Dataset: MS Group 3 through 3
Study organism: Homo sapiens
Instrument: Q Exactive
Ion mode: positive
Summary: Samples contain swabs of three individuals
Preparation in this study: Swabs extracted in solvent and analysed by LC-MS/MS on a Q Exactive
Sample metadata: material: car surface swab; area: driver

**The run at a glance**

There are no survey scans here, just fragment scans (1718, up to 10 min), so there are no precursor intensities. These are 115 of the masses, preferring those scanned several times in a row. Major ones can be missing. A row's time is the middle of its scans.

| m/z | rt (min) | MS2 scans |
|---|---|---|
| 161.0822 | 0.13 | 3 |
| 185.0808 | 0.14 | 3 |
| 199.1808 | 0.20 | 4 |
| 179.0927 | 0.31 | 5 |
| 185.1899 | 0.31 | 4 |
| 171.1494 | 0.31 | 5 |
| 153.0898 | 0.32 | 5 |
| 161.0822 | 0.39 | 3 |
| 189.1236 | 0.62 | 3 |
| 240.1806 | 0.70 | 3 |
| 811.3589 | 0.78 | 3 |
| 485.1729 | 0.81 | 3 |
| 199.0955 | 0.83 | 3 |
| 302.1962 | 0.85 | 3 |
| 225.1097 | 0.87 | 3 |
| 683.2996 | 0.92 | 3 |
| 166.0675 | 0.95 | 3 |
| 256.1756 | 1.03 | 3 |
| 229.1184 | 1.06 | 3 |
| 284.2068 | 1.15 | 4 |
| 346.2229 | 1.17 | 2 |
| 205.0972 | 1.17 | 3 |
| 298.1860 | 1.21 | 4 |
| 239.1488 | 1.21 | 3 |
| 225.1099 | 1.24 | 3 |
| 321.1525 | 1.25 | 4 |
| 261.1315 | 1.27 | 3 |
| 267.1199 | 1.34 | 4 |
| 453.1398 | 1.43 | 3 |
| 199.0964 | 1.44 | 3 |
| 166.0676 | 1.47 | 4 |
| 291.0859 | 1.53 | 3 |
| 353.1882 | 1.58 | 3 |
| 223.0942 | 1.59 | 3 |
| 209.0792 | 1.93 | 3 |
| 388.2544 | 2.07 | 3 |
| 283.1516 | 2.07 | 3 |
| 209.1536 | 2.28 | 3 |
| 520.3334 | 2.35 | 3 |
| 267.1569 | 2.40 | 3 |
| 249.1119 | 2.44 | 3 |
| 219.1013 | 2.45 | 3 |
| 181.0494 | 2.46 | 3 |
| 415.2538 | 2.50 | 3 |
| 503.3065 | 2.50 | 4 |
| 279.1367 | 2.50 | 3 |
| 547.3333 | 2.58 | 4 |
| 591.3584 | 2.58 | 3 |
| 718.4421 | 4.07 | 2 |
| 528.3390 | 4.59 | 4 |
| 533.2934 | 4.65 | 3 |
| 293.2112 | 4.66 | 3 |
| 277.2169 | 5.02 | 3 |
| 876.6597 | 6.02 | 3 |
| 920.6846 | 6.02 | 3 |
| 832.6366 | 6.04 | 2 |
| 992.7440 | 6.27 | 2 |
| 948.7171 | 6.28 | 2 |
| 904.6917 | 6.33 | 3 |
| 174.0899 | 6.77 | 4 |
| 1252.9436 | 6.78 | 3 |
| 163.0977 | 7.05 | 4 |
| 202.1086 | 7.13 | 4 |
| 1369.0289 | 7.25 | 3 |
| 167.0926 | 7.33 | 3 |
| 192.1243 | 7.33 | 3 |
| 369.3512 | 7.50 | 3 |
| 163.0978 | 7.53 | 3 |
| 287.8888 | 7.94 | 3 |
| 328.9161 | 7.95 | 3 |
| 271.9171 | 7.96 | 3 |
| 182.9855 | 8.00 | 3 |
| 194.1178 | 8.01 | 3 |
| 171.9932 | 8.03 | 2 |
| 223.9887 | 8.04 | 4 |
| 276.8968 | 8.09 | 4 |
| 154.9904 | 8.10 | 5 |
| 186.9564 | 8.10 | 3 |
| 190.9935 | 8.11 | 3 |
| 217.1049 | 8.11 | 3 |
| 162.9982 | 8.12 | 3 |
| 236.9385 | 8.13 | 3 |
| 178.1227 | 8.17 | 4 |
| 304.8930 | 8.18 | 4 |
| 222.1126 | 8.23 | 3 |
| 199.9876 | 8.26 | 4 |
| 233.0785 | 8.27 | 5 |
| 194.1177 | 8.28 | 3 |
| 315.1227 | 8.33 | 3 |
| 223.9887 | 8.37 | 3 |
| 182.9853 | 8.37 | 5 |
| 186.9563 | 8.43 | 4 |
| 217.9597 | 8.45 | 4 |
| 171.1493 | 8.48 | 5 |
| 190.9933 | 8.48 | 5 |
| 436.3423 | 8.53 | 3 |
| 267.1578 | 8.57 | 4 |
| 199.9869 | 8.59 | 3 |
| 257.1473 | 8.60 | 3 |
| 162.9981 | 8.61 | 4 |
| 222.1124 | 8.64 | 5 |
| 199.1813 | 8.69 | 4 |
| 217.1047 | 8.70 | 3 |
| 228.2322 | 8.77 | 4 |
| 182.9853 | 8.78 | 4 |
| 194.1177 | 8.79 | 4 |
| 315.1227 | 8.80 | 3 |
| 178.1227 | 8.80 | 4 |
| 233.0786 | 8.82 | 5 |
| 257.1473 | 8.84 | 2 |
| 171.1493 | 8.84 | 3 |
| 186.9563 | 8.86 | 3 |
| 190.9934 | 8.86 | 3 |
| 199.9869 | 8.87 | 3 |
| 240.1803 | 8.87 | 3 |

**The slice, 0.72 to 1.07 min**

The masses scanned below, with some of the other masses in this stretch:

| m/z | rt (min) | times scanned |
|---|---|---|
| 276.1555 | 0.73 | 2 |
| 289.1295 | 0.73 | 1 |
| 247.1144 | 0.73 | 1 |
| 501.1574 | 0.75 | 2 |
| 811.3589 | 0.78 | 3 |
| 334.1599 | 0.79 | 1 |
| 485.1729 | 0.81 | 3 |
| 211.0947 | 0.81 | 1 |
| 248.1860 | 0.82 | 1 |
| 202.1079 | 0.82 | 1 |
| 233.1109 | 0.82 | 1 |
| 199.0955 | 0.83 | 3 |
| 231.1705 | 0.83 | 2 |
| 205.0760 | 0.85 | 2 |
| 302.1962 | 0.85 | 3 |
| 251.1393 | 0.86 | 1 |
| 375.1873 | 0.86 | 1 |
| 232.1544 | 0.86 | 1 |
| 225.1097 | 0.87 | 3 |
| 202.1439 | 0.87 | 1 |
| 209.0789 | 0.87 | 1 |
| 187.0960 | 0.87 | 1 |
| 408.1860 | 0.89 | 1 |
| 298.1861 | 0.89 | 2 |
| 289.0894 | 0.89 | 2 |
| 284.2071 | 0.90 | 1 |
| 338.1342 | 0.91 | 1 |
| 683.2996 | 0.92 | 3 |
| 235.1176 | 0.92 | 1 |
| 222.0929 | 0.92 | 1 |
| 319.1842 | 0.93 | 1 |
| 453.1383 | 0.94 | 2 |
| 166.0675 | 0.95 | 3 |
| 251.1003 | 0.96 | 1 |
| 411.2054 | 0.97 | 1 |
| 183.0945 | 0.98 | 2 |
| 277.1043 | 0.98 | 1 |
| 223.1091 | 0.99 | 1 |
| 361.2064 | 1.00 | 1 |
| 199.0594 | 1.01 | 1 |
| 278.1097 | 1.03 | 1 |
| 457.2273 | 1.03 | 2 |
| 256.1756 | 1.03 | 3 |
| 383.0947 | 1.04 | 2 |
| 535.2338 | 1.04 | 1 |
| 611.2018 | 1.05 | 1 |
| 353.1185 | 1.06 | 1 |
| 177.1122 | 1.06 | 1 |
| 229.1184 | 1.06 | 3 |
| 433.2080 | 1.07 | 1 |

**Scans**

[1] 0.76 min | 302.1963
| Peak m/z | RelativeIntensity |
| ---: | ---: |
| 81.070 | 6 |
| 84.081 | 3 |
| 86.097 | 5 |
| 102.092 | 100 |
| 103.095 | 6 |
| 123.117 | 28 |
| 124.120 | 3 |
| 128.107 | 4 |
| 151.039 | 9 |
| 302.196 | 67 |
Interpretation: Likely CC1(C)CC(OC(=O)CCC(=O)O)CC(C)(C)N1CCO (C15H27NO5, [M+H]+).
Ranked candidates for C15H27NO5 [M+H]+:
CC1(C)CC(OC(=O)CCC(=O)O)CC(C)(C)N1CCO 0.71
other 0.29
Assigned peaks:
81.070: C6H9+
86.097: C5H12N+
102.092: C5H12NO+
123.117: C9H15+ loss of C6H13NO5
151.039: C8H7O3+
302.196: precursor

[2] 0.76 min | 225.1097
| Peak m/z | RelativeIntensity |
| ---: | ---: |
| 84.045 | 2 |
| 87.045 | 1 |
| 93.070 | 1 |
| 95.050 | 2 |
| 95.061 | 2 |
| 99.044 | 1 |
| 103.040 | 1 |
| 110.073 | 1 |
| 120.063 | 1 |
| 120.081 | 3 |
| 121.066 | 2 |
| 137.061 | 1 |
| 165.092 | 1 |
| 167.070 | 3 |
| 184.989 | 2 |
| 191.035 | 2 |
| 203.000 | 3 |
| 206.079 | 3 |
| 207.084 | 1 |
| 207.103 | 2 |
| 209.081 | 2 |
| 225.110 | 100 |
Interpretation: By mass alone: 120.081 C8H10N+, 99.044 C5H7O2+, 95.061 C5H7N2+, 87.045 C4H7O2+. No confident formula. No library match.

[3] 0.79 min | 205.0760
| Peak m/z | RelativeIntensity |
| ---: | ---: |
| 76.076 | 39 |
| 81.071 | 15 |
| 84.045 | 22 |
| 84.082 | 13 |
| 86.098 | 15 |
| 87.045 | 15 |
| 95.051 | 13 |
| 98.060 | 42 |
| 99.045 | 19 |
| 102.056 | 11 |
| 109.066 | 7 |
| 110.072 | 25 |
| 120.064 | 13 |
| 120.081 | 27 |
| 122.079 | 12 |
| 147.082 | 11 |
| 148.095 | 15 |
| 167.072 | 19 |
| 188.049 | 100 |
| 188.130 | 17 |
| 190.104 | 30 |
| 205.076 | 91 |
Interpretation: Precursor loses NH3 to 188.049. Tentative formulas, best first: C6H13N4O2S+ 0.73. If right, neutral C6H12N4O2S, [M+H]+. Under C6H13N4O2S+: assigned product ions: 188.049 C6H10N3O2S+, 110.072 C5H8N3+, 98.060 C5H8NO+, 84.045 C4H6NO+, 76.076 C3H10NO+. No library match.

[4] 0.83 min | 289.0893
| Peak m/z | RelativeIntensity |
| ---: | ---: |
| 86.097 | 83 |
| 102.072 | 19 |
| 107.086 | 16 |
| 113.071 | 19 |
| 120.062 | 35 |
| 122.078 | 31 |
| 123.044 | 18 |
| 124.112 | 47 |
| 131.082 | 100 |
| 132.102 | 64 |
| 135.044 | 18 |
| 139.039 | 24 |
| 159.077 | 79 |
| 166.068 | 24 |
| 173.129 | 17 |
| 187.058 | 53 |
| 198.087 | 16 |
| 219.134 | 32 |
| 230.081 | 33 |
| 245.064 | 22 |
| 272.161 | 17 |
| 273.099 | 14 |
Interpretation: By mass alone: 159.077 C6H11N2O3+, 131.082 C5H11N2O2+, 123.044 C7H7O2+, 113.071 C5H9N2O+, 107.086 C8H11+, 86.097 C5H12N+. No confident formula. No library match.

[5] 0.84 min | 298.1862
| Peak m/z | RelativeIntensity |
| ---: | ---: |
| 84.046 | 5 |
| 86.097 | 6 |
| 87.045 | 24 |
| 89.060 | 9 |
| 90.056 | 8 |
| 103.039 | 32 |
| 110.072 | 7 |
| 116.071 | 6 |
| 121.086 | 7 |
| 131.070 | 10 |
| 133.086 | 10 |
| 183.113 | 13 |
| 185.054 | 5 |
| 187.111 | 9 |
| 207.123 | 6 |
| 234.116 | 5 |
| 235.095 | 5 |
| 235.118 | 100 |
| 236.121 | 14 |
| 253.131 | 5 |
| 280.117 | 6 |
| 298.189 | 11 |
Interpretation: Tentative composition C12H28NO7+.
Assigned peaks:
87.045: C4H7O2+
89.060: C4H9O2+
103.039: C4H7O3+
121.086: C5H13O3+ loss of C7H15NO4
131.070: C6H11O3+
207.123: C9H19O5+ loss of C3H9NO2
235.118: C10H19O6+
298.189: precursor

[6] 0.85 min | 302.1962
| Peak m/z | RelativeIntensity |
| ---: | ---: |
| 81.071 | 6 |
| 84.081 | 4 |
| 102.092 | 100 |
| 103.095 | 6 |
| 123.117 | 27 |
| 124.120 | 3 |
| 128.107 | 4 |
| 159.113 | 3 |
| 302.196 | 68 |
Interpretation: [M+H]+ of C15H27NO5; best candidate, uncertain: CC1(C)CC(OC(=O)CCC(=O)O)CC(C)(C)N1CCO.
Ranked candidates for C15H27NO5 [M+H]+:
CC1(C)CC(OC(=O)CCC(=O)O)CC(C)(C)N1CCO 0.66
CC1(C)CC(O)CC(C)(C)N1CCOC(=O)CCC(=O)O 0.05
CCON1C(C)(C)CC(OC(=O)CCC(=O)O)CC1(C)C 0.04
CC(O)N1C(C)(C)CC(OC(=O)CCC(=O)O)CC1(C)C 0.03
other 0.22
Assigned peaks:
81.071: C6H9+
102.092: C5H12NO+
123.117: C9H15+ loss of C6H13NO5
302.196: precursor

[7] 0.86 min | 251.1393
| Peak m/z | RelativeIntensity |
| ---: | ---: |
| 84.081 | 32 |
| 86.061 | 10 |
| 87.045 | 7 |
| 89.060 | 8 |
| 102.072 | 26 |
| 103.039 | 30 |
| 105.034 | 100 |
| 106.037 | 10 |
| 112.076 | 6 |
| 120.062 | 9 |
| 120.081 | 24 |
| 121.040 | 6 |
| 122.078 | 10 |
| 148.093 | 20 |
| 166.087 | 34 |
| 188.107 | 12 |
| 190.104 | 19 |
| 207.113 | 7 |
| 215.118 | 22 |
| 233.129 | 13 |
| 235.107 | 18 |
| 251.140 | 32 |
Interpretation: Likely formula C13H18N2O3 ([M+H]+, ion C13H19N2O3+).
Ranked candidates for C13H18N2O3 [M+H]+:
2-amino-6-(phenylformamido)hexanoic acid, NC(CCCCNC(=O)c1ccccc1)C(=O)O 0.31
6-amino-2-benzamidohexanoic acid, NCCCCC(NC(=O)c1ccccc1)C(=O)O 0.22
CNC(CCCNC(=O)c1ccccc1)C(=O)O (in silico) 0.03
other 0.44
Assigned peaks:
84.081: C5H10N+ loss of C8H9NO3
86.061: C4H8NO+ loss of C9H11NO2
87.045: C4H7O2+ loss of C9H12N2O
103.039: C4H7O3+ loss of C9H12N2
105.034: C7H5O+ loss of C6H14N2O2
112.076: C6H10NO+ loss of C7H9NO2
120.081: C8H10N+ loss of C5H9NO3
121.040: C6H5N2O+ loss of C7H14O2
166.087: C9H12NO2+ loss of C4H7NO
188.107: C12H14NO+ loss of CH5NO2
207.113: C11H15N2O2+ loss of C2H4O
215.118: C13H15N2O+ loss of 2 H2O
233.129: C13H17N2O2+ loss of H2O
251.140: precursor

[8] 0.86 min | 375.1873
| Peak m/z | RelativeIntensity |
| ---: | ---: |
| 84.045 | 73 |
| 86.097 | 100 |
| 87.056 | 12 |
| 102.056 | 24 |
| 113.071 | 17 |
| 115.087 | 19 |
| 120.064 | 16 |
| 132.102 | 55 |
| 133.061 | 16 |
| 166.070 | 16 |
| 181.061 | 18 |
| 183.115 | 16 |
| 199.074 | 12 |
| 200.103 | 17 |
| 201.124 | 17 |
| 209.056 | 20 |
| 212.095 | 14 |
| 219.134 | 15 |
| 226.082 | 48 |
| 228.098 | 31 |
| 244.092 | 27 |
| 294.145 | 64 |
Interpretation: Likely formula C15H26N4O7 ([M+H]+, ion C15H27N4O7+). Class: Polypeptides.
Assigned peaks:
84.045: C4H6NO+
86.097: C5H12N+
87.056: C3H7N2O+
102.056: C4H8NO2+
113.071: C5H9N2O+
115.087: C5H11N2O+
132.102: C6H14NO2+
133.061: C4H9N2O3+
181.061: C8H9N2O3+ loss of C7H18N2O4
199.074: C11H9N3O+•
200.103: C8H14N3O3+ loss of C7H13NO4
201.124: C9H17N2O3+ loss of C6H10N2O4
212.095: C13H12N2O+•
219.134: C9H19N2O4+ loss of C6H8N2O3
226.082: C9H12N3O4+ loss of C6H15NO3
228.098: C9H14N3O4+ loss of C6H13NO3
244.092: C9H14N3O5+ loss of C6H13NO2
294.145: C14H20N3O4+

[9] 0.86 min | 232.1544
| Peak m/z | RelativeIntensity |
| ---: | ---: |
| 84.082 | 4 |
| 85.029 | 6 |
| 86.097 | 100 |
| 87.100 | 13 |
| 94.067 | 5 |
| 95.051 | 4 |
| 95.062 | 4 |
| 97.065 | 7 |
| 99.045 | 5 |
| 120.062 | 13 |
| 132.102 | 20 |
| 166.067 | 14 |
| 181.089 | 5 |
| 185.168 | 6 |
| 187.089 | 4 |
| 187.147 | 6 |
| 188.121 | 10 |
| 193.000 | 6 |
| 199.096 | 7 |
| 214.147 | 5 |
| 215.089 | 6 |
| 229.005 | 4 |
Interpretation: The ion is C11H22NO4+. Class: Carboxylic acids and derivatives.
Assigned peaks:
85.029: C4H5O2+ loss of C7H17NO2
86.097: C5H12N+ loss of C6H10O4
97.065: C6H9O+ loss of C5H13NO3
132.102: C6H14NO2+ loss of C5H8O2

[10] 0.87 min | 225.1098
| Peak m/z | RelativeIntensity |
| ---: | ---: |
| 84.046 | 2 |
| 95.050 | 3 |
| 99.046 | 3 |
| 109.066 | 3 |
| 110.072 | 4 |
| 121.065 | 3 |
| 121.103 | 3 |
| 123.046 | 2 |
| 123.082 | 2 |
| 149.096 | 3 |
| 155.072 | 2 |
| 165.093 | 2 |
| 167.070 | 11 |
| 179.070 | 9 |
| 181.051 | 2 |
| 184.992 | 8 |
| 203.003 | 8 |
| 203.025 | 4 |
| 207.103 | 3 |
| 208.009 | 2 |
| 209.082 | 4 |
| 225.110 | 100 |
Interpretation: Tentative composition C10H18NaO4+. This scan alone may not settle the call.

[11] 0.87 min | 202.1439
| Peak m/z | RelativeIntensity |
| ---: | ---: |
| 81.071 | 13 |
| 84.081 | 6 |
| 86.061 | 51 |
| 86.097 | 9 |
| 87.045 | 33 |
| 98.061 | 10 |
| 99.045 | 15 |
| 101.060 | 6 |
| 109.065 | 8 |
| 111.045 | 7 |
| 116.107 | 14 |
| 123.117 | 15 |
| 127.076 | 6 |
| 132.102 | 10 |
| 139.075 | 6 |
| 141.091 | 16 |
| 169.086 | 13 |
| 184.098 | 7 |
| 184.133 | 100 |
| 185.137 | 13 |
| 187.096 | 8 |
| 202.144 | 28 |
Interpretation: Likely formula C10H19NO3 ([M+H]+, ion C10H20NO3+).
Assigned peaks:
81.071: C6H9+ loss of C4H11NO3
84.081: C5H10N+ loss of C5H10O3
86.061: C4H8NO+ loss of C6H12O2
86.097: C5H12N+ loss of C5H8O3
87.045: C4H7O2+ loss of C6H13NO
98.061: C5H8NO+ loss of C5H12O2
99.045: C5H7O2+ loss of C5H13NO
101.060: C5H9O2+ loss of C5H11NO
109.065: C7H9O+
111.045: C6H7O2+
116.107: C6H14NO+ loss of C4H6O2
123.117: C9H15+ loss of CH5NO3
127.076: C7H11O2+ loss of C3H9NO
132.102: C6H14NO2+ loss of C4H6O
139.075: C8H11O2+
141.091: C8H13O2+ loss of C2H7NO
184.133: C10H18NO2+ loss of H2O
202.144: precursor

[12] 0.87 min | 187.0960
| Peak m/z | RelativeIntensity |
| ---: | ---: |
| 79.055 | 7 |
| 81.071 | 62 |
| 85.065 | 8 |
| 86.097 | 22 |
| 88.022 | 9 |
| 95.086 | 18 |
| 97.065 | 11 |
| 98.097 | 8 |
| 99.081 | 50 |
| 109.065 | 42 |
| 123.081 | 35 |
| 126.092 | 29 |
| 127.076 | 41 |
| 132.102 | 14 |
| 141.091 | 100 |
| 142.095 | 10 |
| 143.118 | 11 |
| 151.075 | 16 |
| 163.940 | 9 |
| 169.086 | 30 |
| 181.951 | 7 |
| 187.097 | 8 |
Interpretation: The ion is best explained as C9H15O4+.
Assigned peaks:
79.055: C6H7+ loss of C3H8O4
81.071: C6H9+ loss of C3H6O4
85.065: C5H9O+ loss of C4H6O3
95.086: C7H11+ loss of C2H4O4
97.065: C6H9O+ loss of C3H6O3
99.081: C6H11O+ loss of C3H4O3
109.065: C7H9O+ loss of C2H6O3
123.081: C8H11O+ loss of CH2O2 + H2O
127.076: C7H11O2+ loss of C2H4O2
141.091: C8H13O2+ loss of CH2O2
151.075: C9H11O2+ loss of 2 H2O
169.086: C9H13O3+ loss of H2O
187.097: precursor

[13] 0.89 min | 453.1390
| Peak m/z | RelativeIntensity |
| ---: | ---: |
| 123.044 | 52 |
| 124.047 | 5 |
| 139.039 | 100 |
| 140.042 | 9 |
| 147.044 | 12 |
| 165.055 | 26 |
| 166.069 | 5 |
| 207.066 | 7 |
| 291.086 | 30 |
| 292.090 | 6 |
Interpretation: Tentatively Catechin 7-O-glucopyranoside, OCC1OC(Oc2cc(O)c3c(c2)OC(c2ccc(O)c(O)c2)C(O)C3)C(O)C(O)C1O or a related isomer (C21H24O11, [M+H]+).
Assigned peaks:
123.044: C7H7O2+
139.039: C7H7O3+
147.044: C9H7O2+
165.055: C9H9O3+
207.066: C11H11O4+
291.086: C15H15O6+ loss of C6H10O5

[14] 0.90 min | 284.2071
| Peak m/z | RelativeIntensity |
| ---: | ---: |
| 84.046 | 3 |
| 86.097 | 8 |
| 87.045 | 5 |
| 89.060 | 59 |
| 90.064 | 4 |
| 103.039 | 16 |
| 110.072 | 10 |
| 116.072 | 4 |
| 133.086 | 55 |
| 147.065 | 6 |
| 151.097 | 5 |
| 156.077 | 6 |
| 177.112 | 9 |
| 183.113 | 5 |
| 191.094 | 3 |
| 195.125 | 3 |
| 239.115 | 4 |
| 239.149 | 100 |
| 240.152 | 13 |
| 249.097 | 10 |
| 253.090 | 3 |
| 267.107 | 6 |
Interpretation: [M+NH4]+ of C12H26O6; best candidate, uncertain: 3,6,9,12,15-Pentaoxaheptadecan-1-ol, CCOCCOCCOCCOCCOCCO. Class: Organooxygen compounds.
Ranked candidates for C12H26O6 [M+NH4]+:
3,6,9,12,15-Pentaoxaheptadecan-1-ol, CCOCCOCCOCCOCCOCCO 0.52
other 0.48
Assigned peaks:
89.060: C4H9O2+
103.039: C4H7O3+
147.065: C6H11O4+
151.097: C6H15O4+ loss of C6H15NO2
239.149: C10H23O6+ loss of C2H7N

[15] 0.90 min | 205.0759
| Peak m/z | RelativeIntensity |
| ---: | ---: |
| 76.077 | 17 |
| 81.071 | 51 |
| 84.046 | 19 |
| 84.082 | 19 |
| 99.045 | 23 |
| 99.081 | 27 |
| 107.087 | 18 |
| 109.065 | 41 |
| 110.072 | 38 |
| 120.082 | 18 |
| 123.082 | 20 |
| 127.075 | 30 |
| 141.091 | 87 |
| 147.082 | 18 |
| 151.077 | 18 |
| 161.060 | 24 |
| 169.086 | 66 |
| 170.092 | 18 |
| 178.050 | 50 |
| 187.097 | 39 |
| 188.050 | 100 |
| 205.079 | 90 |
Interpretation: Precursor loses NH3 to 188.050. By mass alone: 127.075 C7H11O2+, 109.065 C7H9O+, 99.081 C6H11O+, 99.045 C5H7O2+, 81.071 C6H9+. No confident formula. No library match.

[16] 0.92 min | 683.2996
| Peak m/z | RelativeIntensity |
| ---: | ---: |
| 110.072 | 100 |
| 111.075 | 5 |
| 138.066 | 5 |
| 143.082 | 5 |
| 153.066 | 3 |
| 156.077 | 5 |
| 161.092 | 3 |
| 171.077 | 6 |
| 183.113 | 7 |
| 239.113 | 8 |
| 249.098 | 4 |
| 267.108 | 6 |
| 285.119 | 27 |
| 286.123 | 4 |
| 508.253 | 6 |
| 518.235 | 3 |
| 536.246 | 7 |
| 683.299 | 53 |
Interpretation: By mass alone: 171.077 C7H11N2O3+, 156.077 C6H10N3O2+. No confident formula. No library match.

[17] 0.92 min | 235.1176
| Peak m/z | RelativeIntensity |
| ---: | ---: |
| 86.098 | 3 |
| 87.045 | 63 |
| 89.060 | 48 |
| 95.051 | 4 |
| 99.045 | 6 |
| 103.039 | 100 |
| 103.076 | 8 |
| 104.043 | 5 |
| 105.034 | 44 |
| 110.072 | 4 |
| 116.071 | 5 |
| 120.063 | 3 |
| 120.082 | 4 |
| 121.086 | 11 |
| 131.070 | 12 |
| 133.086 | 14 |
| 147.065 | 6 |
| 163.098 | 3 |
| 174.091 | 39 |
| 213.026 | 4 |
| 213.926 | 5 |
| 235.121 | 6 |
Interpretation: The ion is C10H19O6+.
Ranked candidates:
O=C1COCCOCCOCCOCCO1 as [M+H]+ (in silico) 0.12
O=C(CO)OCCOCCOCCOCCO as [M+H-H2O]+ 0.05
other 0.83
Assigned peaks:
87.045: C4H7O2+ loss of C6H12O4
89.060: C4H9O2+ loss of C6H10O4
99.045: C5H7O2+ loss of C5H12O4
103.039: C4H7O3+ loss of C6H12O3
103.076: C5H11O2+ loss of C5H8O4
105.034: C7H5O+
121.086: C5H13O3+ loss of C5H6O3
131.070: C6H11O3+ loss of C4H8O3
147.065: C6H11O4+ loss of C4H8O2

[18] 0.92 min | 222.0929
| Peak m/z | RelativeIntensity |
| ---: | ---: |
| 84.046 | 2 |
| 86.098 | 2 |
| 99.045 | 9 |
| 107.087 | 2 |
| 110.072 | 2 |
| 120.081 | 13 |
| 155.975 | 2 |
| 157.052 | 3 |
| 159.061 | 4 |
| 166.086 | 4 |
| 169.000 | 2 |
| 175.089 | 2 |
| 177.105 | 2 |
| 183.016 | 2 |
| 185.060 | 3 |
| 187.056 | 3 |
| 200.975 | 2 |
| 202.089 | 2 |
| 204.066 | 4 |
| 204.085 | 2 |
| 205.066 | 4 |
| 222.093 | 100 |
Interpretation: Precursor loses NH3 to 205.066, H2O + NH3 to 187.056. By mass alone: 99.045 C5H7O2+. No confident formula. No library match.

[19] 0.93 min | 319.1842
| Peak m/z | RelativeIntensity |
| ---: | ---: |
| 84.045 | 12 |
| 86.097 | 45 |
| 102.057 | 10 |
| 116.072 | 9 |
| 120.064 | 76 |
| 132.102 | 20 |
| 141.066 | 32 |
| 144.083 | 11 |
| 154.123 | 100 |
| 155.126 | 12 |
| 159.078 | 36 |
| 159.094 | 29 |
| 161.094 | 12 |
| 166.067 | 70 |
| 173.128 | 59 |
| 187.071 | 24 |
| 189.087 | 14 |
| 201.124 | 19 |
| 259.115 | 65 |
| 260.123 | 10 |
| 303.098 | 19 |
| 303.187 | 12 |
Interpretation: By mass alone: 132.102 C6H14NO2+, 86.097 C5H12N+, 84.045 C4H6NO+. No confident formula. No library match.

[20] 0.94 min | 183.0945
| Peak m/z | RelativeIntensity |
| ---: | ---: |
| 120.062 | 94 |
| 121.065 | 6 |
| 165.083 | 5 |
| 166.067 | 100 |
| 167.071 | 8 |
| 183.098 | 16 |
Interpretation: Tentatively eflornithine, NCCCC(N)(C(=O)O)C(F)F or a related isomer (C6H12F2N2O2, [M+H]+). Class: Carboxylic acids and derivatives.
Ranked candidates for C6H12F2N2O2 [M+H]+:
eflornithine, NCCCC(N)(C(=O)O)C(F)F 0.50
(2,5-diamino-1,1-difluoropentan-2-yl) formate, NCCCC(N)(OC=O)C(F)F 0.04
other 0.46
Assigned peaks:
120.062: C5H8F2N+ loss of CH5NO2
165.083: C6H11F2N2O+ loss of H2O
166.067: C6H10F2NO2+ loss of NH3

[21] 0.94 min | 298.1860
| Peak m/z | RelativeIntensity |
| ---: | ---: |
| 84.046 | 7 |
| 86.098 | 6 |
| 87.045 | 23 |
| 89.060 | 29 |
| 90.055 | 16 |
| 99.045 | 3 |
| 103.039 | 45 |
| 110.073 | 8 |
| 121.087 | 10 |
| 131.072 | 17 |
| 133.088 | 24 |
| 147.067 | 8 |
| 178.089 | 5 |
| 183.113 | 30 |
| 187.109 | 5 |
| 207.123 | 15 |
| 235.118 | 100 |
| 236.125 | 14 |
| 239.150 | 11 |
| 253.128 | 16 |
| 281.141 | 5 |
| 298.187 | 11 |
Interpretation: Tentative composition C12H28NO7+.
Assigned peaks:
87.045: C4H7O2+
89.060: C4H9O2+
103.039: C4H7O3+
207.123: C9H19O5+ loss of C3H9NO2
235.118: C10H19O6+
239.150: C10H23O6+ loss of C2H5NO
253.128: C10H21O7+ loss of C2H7N
298.187: precursor

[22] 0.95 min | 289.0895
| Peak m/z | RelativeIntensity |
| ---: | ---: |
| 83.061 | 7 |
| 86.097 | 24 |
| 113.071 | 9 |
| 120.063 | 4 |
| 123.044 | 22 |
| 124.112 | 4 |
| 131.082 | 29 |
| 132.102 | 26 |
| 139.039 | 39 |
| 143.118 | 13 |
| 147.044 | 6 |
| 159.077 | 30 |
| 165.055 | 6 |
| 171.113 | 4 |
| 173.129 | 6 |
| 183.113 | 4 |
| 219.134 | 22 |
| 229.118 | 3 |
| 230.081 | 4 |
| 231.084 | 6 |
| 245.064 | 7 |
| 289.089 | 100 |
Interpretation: By mass alone: 159.077 C6H11N2O3+, 131.082 C5H11N2O2+, 123.044 C7H7O2+, 113.071 C5H9N2O+, 86.097 C5H12N+, 83.061 C4H7N2+. No confident formula. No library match.

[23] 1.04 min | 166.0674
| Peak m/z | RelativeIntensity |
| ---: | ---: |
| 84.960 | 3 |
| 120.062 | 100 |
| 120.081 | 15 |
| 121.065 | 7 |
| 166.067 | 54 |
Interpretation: Comes out with scan 20, and the two masses fit one molecule, C6H12F2N2O2, as [M+H]+ there and [M+H-NH3]+ here. So this ion is probably C6H10F2NO2+.
Assigned peaks:
120.062: C5H8F2N+ loss of CH2O2
166.067: precursor

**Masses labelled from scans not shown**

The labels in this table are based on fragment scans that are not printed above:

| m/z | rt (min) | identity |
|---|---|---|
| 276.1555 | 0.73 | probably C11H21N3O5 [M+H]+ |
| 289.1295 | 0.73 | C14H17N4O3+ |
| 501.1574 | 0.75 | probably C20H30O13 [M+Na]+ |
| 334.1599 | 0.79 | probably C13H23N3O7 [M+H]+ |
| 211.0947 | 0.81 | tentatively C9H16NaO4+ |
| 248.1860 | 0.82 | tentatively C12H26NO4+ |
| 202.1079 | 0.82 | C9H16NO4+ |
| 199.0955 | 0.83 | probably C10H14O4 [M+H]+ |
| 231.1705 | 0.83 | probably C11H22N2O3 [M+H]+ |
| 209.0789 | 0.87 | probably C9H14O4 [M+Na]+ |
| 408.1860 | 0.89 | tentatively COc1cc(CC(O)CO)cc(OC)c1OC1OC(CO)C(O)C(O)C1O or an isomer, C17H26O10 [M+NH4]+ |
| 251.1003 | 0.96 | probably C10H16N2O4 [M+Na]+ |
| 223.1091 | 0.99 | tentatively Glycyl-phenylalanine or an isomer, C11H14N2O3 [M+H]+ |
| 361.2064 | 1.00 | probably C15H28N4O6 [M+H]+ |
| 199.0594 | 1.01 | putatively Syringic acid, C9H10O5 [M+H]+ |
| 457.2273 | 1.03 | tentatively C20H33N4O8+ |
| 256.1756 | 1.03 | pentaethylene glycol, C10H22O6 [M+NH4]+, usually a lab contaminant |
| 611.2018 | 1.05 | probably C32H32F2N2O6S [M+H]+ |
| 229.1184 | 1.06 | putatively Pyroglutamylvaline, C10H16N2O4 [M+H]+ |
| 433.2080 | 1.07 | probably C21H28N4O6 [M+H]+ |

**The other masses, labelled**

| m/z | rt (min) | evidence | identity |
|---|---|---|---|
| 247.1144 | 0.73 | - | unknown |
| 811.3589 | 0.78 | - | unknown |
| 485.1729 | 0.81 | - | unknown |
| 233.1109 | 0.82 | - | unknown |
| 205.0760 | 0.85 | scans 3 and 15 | unknown |
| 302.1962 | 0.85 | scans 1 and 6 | likely CC1(C)CC(OC(=O)CCC(=O)O)CC(C)(C)N1CCO, C15H27NO5 [M+H]+, usually a lab contaminant |
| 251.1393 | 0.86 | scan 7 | probably C13H18N2O3 [M+H]+ |
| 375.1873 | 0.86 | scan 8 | probably C15H26N4O7 [M+H]+ |
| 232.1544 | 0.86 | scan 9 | C11H22NO4+ |
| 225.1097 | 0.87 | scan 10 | tentatively C10H18NaO4+ |
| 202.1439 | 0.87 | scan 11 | probably C10H19NO3 [M+H]+ |
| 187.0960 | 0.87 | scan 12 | C9H15O4+ |
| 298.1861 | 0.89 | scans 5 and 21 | tentatively C12H28NO7+ |
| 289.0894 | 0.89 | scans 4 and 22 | unknown |
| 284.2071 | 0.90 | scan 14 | tentatively 3,6,9,12,15-Pentaoxaheptadecan-1-ol, C12H26O6 [M+NH4]+, usually a lab contaminant |
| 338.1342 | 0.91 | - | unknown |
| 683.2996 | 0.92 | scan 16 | unknown |
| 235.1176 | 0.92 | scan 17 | C10H19O6+ |
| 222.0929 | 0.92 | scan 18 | unknown |
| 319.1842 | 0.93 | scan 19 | unknown |
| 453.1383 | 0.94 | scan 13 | tentatively Catechin 7-O-glucopyranoside or an isomer, C21H24O11 [M+H]+ |
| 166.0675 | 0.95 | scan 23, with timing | probably [M+H-NH3]+ of the molecule that gives 183.0945 (tentatively eflornithine or an isomer) |
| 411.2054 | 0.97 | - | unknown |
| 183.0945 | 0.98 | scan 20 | tentatively eflornithine or an isomer, C6H12F2N2O2 [M+H]+ |
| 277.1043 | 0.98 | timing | probably [M+K]+ of the molecule that gives 256.1756 (pentaethylene glycol), usually a lab contaminant |
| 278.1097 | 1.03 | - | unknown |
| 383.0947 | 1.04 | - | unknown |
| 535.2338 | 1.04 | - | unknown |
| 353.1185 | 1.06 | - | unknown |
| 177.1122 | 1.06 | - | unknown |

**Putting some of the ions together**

- At 0.98 min, 2 masses probably come from one molecule, tentatively eflornithine or an isomer (C6H12F2N2O2): 183.0945 [M+H]+ and 166.0675 [M+H-NH3]+.
- At 1.03 min, 2 masses probably come from one molecule, pentaethylene glycol (C10H22O6), usually a lab contaminant: 256.1756 [M+NH4]+ and 277.1043 [M+K]+.